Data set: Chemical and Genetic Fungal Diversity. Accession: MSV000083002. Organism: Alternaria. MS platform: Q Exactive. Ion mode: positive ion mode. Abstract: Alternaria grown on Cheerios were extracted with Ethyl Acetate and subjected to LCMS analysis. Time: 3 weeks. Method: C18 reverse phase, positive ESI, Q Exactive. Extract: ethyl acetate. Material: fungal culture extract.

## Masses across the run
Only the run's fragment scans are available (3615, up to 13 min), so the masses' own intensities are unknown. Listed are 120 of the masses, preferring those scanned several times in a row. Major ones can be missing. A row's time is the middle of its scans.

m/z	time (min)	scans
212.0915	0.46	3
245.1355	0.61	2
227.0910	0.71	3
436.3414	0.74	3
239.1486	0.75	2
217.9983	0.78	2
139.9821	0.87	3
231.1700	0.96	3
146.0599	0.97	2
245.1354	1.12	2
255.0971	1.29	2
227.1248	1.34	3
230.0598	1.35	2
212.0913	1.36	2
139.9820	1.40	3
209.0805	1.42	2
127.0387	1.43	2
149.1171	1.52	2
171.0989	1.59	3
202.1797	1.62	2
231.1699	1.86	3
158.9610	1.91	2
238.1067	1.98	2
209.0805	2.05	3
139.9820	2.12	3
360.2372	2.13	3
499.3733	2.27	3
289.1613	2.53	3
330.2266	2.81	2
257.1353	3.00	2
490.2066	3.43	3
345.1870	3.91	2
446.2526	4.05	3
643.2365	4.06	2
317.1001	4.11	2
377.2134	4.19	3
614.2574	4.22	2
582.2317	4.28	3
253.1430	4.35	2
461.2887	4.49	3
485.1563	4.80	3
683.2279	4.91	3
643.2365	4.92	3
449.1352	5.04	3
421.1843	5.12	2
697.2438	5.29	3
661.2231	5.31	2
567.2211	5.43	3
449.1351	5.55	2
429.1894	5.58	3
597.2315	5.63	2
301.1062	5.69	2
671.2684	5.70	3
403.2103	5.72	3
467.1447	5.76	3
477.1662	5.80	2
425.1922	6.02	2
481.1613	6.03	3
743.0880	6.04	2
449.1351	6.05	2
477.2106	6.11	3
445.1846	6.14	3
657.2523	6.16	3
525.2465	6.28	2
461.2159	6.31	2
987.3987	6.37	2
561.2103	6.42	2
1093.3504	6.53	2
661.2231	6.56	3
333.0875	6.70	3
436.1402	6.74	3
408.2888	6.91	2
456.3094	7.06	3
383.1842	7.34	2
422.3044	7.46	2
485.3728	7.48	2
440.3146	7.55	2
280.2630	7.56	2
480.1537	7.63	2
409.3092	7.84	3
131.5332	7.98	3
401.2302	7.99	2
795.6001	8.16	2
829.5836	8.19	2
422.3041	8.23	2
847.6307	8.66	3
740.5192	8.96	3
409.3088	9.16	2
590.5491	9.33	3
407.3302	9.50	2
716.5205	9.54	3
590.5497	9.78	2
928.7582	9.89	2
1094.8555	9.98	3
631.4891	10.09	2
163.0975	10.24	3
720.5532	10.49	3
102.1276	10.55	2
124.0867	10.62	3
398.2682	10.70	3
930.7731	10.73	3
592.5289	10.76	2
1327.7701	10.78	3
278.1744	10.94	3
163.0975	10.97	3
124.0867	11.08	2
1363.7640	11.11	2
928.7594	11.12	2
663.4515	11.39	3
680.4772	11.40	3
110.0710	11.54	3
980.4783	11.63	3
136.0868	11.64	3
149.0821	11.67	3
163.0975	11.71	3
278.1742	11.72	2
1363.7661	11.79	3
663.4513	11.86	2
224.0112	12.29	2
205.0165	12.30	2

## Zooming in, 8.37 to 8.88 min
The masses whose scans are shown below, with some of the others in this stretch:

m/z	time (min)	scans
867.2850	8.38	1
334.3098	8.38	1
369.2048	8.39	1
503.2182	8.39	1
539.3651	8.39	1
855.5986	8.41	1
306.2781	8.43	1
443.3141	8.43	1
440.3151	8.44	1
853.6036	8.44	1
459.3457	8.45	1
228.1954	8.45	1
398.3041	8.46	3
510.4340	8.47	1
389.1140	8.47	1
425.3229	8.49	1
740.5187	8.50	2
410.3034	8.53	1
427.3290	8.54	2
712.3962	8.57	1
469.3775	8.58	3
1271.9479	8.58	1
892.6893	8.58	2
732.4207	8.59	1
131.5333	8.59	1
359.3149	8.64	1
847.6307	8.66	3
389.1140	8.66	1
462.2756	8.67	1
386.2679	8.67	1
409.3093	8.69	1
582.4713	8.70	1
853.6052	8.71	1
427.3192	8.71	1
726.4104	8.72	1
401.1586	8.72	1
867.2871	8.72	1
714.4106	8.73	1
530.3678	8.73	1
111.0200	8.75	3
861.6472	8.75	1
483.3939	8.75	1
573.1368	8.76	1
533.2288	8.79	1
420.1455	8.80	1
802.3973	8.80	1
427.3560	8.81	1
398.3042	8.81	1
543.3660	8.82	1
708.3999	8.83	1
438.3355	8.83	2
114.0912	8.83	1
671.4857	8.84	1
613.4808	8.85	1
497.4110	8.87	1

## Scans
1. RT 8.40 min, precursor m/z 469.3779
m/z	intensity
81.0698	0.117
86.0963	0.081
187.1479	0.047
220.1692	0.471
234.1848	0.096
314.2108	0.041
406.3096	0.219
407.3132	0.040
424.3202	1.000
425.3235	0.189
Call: C30H49N2O2+; most likely C30H48N2O2 as [M+H]+. No structure assigned. Estimated probability 0.76.
Peak assignments:
  81.0698 C6H9+
  86.0963 C5H12N+
  187.1479 C14H19+
  220.1692 C14H22NO+
  234.1848 C15H24NO+
  314.2108 C20H28NO2+
  406.3096 C28H40NO+
  424.3202 C28H42NO2+ loss of C2H7N

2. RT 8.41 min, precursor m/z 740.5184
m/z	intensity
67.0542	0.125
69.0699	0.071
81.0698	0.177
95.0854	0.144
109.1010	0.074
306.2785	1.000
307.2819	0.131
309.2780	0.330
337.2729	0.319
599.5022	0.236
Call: C41H75NO8P+; most likely C41H74NO8P as [M+H]+. No structure assigned. Estimated probability 0.90. Likely class: Glycerophospholipids. This scan alone may not settle the call.
Peak assignments:
  67.0542 C5H7+
  69.0699 C5H9+
  81.0698 C6H9+
  95.0854 C7H11+
  109.1010 C8H13+
  306.2785 C20H36NO+
  309.2780 C20H37O2+
  337.2729 C21H37O3+
  599.5022 C39H67O4+

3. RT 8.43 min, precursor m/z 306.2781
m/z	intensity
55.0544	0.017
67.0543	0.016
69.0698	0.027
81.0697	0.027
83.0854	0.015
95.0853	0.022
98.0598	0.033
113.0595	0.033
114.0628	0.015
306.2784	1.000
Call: The ion is C20H36NO+. Possibly formed in the source. Estimated probability 0.91.
Peak assignments:
  55.0544 C4H7+
  67.0543 C5H7+
  69.0698 C5H9+
  81.0697 C6H9+
  83.0854 C6H11+
  95.0853 C7H11+
  98.0598 C5H8NO+
  306.2784 C20H36NO+ precursor

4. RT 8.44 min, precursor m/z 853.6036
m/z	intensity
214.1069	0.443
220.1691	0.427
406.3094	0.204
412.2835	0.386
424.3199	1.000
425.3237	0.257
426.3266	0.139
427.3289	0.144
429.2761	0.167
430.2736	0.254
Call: Unknown.

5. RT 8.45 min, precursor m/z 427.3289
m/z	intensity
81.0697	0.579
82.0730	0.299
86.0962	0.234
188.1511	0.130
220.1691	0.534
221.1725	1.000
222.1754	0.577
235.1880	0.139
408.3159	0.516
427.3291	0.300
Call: Small ions: 86.0962 C5H12N+, 81.0697 C6H9+. Often a marker: 86.0962 (leucine or isoleucine immonium); isomers are possible.

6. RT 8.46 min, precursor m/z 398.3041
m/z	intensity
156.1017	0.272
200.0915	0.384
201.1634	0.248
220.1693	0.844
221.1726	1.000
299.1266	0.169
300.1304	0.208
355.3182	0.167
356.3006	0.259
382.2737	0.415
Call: Ion formula probably C26H40NO2+. Estimated probability 0.58.
Peak assignments:
  156.1017 C8H14NO2+
  201.1634 C15H21+
  220.1693 C14H22NO+
  382.2737 C25H36NO2+ loss of CH4

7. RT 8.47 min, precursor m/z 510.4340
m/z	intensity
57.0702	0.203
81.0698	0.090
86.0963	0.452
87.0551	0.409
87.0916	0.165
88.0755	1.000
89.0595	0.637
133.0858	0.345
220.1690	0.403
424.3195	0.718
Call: Ion formula probably C27H60NO7+. This scan alone may not settle the call. Estimated probability 0.87.
Peak assignments:
  57.0702 C4H9+
  81.0698 C6H9+
  220.1690 C14H22NO+

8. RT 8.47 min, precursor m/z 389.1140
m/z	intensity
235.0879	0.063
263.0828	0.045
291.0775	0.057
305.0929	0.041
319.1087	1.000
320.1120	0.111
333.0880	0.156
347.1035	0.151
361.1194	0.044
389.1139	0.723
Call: Reads as metal adduct ion. Estimated probability 0.74.

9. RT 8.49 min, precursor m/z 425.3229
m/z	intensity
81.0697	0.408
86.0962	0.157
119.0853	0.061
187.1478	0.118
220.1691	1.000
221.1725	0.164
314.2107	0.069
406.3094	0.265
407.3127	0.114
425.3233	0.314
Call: Small ions: 119.0853 C9H11+, 86.0962 C5H12N+, 81.0697 C6H9+. Often a marker: 86.0962 (leucine or isoleucine immonium); isomers are possible.

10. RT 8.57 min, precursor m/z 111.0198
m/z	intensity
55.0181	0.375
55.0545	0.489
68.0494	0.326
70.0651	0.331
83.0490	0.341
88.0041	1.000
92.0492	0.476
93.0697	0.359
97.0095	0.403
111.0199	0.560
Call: Small ions: 55.0181 C3H3O+.

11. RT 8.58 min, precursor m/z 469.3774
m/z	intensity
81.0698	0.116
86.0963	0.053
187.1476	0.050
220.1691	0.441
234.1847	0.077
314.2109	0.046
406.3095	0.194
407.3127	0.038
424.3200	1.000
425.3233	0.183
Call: C30H49N2O2+; most likely C30H48N2O2 as [M+H]+. No structure assigned. Estimated probability 0.76.
Peak assignments:
  81.0698 C6H9+
  86.0963 C5H12N+
  187.1476 C14H19+
  220.1691 C14H22NO+
  234.1847 C15H24NO+
  314.2109 C20H28NO2+
  406.3095 C28H40NO+
  424.3200 C28H42NO2+ loss of C2H7N

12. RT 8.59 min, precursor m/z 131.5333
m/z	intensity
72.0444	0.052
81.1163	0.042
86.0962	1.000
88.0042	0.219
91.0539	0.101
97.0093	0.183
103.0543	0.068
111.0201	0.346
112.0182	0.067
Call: No confident match or formula.

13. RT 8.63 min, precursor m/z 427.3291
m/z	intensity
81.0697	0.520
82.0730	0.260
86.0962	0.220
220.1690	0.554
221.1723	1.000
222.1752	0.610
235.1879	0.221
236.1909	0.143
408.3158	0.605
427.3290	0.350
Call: Small ions: 86.0962 C5H12N+, 81.0697 C6H9+. Often a marker: 86.0962 (leucine or isoleucine immonium); isomers are possible.

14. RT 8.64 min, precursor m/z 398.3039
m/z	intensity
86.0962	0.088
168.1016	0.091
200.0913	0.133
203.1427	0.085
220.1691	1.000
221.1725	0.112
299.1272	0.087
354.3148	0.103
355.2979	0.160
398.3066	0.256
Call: Candidate ion formulas, none certain: C26H40NO2+, score 0.85. If C26H40NO2+: peaks explained: 355.2979 C25H39O+, 354.3148 C25H40N+, 220.1691 C14H22NO+, 203.1427 C14H19O+, 168.1016 C9H14NO2+, 86.0962 C5H12N+. Mass differences fit HNCO to 355.2979, CO2 to 354.3148.

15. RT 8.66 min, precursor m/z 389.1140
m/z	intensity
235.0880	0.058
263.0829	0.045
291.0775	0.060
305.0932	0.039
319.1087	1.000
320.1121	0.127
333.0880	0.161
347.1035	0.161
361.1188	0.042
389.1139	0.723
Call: Reads as metal adduct ion. Estimated probability 0.74.

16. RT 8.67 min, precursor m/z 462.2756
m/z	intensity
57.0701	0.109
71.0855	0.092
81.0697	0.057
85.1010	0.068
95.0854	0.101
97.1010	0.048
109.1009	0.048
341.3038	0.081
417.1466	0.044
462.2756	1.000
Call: C28H41KNO2+; most likely C28H41NO2 as [M+K]+. No structure assigned. This ion alone may not settle the call. Estimated probability 0.73.
Peak assignments:
  57.0701 C4H9+
  71.0855 C5H11+
  81.0697 C6H9+
  85.1010 C6H13+
  95.0854 C7H11+
  97.1010 C7H13+
  109.1009 C8H13+
  462.2756 C28H41KNO2+ precursor

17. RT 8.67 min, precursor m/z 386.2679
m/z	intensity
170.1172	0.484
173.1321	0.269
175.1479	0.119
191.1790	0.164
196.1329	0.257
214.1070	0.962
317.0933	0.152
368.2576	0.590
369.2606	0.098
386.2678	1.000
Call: C24H36NO3+; most likely C24H35NO3 as [M+H]+. No structure assigned. Estimated probability 0.91.
Peak assignments:
  170.1172 C9H16NO2+
  173.1321 C13H17+
  175.1479 C13H19+
  191.1790 C14H23+
  196.1329 C11H18NO2+
  368.2576 C24H34NO2+ loss of H2O
  386.2678 C24H36NO3+ precursor

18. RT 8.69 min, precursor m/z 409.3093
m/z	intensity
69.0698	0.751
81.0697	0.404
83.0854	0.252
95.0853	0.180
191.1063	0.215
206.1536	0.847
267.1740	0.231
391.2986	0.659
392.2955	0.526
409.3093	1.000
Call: The ion is C28H41O2+. Estimated probability 0.96.
Peak assignments:
  69.0698 C5H9+
  81.0697 C6H9+
  83.0854 C6H11+
  95.0853 C7H11+
  191.1063 C12H15O2+
  267.1740 C19H23O+
  391.2986 C28H39O+ loss of H2O
  409.3093 C28H41O2+ precursor

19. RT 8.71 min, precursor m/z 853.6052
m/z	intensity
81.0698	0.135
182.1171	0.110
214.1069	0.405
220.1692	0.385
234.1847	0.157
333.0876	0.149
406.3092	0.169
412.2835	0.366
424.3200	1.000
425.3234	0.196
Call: Small ions: 81.0698 C6H9+.

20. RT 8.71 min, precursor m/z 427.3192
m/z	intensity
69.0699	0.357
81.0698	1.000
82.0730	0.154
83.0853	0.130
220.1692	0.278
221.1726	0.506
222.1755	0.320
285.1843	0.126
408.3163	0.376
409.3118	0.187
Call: Ion formula probably C28H43O3+.

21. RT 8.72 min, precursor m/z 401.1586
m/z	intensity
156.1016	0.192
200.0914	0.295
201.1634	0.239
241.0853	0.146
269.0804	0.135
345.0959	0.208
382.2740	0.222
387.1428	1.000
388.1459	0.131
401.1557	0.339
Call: Mass differences fit C4H8 to 345.0959. Small ions: 156.1016 C8H14NO2+.

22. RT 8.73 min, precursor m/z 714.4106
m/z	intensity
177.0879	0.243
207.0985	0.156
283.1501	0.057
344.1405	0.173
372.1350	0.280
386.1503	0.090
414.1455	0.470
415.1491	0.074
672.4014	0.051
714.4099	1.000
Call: Mass differences fit C2H2O to 672.4014.

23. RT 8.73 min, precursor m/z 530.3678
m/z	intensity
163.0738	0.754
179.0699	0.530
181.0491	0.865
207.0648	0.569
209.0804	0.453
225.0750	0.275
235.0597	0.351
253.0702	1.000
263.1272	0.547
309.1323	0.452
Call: C28H52NO8+; most likely C28H48O8 as [M+NH4]+. No structure assigned. Estimated probability 0.86.
Peak assignments:
  179.0699 C10H11O3+
  181.0491 C9H9O4+
  207.0648 C11H11O4+
  209.0804 C11H13O4+
  225.0750 C11H13O5+
  235.0597 C12H11O5+
  253.0702 C12H13O6+
  263.1272 C15H19O4+

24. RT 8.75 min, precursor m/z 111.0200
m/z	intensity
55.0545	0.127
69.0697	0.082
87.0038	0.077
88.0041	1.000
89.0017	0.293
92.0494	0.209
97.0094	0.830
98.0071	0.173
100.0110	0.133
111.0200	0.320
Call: Unknown.

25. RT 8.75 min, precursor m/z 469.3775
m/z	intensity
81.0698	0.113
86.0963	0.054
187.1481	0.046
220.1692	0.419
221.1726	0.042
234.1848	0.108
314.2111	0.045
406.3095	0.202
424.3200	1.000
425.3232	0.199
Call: C30H49N2O2+; most likely C30H48N2O2 as [M+H]+. No structure assigned. Estimated probability 0.76.
Peak assignments:
  81.0698 C6H9+
  86.0963 C5H12N+
  187.1481 C14H19+
  220.1692 C14H22NO+
  234.1848 C15H24NO+
  314.2111 C20H28NO2+
  406.3095 C28H40NO+
  424.3200 C28H42NO2+ loss of C2H7N

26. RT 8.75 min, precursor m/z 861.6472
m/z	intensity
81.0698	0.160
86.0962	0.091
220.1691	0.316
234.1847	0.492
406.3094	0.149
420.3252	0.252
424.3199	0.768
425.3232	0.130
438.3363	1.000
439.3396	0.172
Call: Small ions: 86.0962 C5H12N+, 81.0698 C6H9+.

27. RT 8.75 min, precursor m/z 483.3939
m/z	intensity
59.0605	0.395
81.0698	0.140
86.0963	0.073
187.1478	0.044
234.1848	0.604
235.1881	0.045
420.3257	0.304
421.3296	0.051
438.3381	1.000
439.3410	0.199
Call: Small ions: 86.0963 C5H12N+, 81.0698 C6H9+, 59.0605 C2H7N2+.

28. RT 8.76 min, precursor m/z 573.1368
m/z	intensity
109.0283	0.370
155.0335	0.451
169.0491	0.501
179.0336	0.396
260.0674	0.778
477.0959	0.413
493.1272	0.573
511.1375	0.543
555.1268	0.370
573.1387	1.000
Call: [M+H]+ of C31H24O11; probably Xanthoquinodin A1, COC(=O)C12Oc3cc4c(c(O)c3C(O)=C1C(=O)CCC2O)C1C=CC2(C4)C(=O)c3cc(C)cc(O)c3C(O)=C2C1=O or a near isomer. Estimated probability 0.83.
Possible structures for C31H24O11 [M+H]+ (probability):
  0.32 Xanthoquinodin A1, COC(=O)C12Oc3cc4c(c(O)c3C(O)=C1C(=O)CCC2O)C1C=CC2(C4)C(=O)c3cc(C)cc(O)c3C(O)=C2C1=O
  0.05 Xanthoquinodin B9, COC(=O)C12Oc3c(c(O)cc4c3C3C=CC5(C4)C(=O)c4cc(C)cc(O)c4C(O)=C5C3=O)C(O)=C1C(=O)CCC2O
  0.63 none of these
Peak assignments:
  109.0283 C6H5O2+
  155.0335 C7H7O4+
  169.0491 C8H9O4+
  179.0336 C9H7O4+
  260.0674 C14H12O5+•
  477.0959 C29H17O7+
  493.1272 C30H21O7+ loss of CH4O4
  511.1375 C30H23O8+ loss of CH2O3
  555.1268 C31H23O10+ loss of H2O
  573.1387 C31H25O11+ precursor

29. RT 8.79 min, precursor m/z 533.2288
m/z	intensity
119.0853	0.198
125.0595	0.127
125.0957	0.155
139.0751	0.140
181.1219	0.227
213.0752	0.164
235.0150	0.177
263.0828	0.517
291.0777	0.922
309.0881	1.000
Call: Small ions: 125.0957 C8H13O+, 125.0595 C7H9O2+, 119.0853 C9H11+.

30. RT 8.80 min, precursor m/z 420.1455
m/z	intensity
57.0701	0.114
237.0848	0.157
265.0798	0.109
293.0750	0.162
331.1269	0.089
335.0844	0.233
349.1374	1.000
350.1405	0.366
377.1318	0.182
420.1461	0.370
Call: Small ions: 57.0701 C4H9+.

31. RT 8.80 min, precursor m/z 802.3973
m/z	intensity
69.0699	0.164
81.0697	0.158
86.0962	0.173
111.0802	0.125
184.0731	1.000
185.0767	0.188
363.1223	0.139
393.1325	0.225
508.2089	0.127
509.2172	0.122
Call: Small ions: 111.0802 C7H11O+, 86.0962 C5H12N+, 81.0697 C6H9+, 69.0699 C5H9+.

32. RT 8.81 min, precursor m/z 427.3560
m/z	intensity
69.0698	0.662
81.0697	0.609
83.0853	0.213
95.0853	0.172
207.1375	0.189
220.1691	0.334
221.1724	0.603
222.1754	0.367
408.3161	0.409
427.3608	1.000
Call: Small ions: 95.0853 C7H11+, 83.0853 C6H11+, 81.0697 C6H9+, 69.0698 C5H9+.

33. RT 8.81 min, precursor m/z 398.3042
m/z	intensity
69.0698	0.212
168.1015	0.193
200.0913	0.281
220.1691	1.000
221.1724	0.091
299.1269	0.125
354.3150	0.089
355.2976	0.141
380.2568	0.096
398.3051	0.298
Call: Candidate ion formulas, none certain: C26H40NO2+, score 0.81. If C26H40NO2+: fragment formulas: 355.2976 C25H39O+, 354.3150 C25H40N+, 220.1691 C14H22NO+, 168.1015 C9H14NO2+, 69.0698 C5H9+. Mass differences fit HNCO to 355.2976.

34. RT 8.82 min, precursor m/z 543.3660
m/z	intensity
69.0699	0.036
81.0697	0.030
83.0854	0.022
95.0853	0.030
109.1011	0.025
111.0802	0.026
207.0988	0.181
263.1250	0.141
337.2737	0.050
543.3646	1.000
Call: Small ions: 111.0802 C7H11O+, 109.1011 C8H13+, 95.0853 C7H11+, 83.0854 C6H11+, 81.0697 C6H9+, 69.0699 C5H9+.

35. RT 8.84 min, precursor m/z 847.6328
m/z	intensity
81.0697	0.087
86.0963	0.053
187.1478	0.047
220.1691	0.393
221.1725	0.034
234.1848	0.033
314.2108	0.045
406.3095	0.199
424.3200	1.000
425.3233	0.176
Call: Comes out with scan 16, and together they fit one molecule, C28H41NO2, as [M+K]+ there and [2M+H]+ here. That would make the ion C56H83N2O4+.
Peak assignments:
  81.0697 C6H9+
  86.0963 C5H12N+
  187.1478 C14H19+
  220.1691 C14H22NO+
  314.2108 C20H28NO2+
  406.3095 C28H40NO+
  424.3200 C28H42NO2+

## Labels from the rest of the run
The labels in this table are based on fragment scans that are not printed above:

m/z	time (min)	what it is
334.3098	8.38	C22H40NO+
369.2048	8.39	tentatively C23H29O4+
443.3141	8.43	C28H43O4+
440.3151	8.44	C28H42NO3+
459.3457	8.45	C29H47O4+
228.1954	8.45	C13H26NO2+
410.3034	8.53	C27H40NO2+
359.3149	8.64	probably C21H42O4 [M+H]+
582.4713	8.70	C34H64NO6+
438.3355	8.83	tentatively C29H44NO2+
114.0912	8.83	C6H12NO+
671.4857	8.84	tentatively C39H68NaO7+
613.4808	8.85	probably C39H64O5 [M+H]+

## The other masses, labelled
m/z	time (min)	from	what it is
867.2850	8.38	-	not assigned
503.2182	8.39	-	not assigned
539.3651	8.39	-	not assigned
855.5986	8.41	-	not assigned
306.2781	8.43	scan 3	probably C20H36NO+
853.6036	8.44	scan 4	not assigned
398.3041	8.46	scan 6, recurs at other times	tentatively C26H40NO2+ (perhaps background, or a peak's tail)
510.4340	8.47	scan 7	tentatively C27H60NO7+
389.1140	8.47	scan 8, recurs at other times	probably a metal adduct ion (perhaps background, or a peak's tail)
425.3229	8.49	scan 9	not assigned
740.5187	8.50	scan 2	probably C41H74NO8P [M+H]+
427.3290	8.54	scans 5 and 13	not assigned
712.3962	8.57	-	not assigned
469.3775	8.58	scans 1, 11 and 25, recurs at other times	probably C30H48N2O2 [M+H]+ (perhaps background, or a peak's tail)
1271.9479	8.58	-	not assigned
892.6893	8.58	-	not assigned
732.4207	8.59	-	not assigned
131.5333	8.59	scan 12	not assigned
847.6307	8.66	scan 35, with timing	probably [2M+H]+ of the molecule that gives 462.2756 (C28H41NO2)
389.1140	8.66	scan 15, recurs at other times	probably a metal adduct ion (perhaps background, or a peak's tail)
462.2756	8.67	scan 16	probably C28H41NO2 [M+K]+
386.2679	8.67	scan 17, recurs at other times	probably C24H35NO3 [M+H]+ (perhaps background, or a peak's tail)
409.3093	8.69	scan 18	C28H41O2+
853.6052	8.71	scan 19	not assigned
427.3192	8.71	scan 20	tentatively C28H43O3+
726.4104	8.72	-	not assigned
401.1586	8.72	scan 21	not assigned
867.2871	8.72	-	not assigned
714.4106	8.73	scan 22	not assigned
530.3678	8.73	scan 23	probably C28H48O8 [M+NH4]+
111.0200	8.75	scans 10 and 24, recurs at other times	not assigned (perhaps background, or a peak's tail)
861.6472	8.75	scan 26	not assigned
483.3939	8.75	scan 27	not assigned
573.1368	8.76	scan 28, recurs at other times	likely Xanthoquinodin A1 or an isomer, C31H24O11 [M+H]+ (perhaps background, or a peak's tail)
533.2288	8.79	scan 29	not assigned
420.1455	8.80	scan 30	not assigned
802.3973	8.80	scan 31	not assigned
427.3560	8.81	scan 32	not assigned
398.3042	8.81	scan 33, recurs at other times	not assigned (perhaps background, or a peak's tail)
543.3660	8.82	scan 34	not assigned
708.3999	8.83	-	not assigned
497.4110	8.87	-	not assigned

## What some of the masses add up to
- At 8.67 min, 2 masses probably come from one molecule, C28H41NO2: 462.2756 [M+K]+ and 847.6307 [2M+H]+.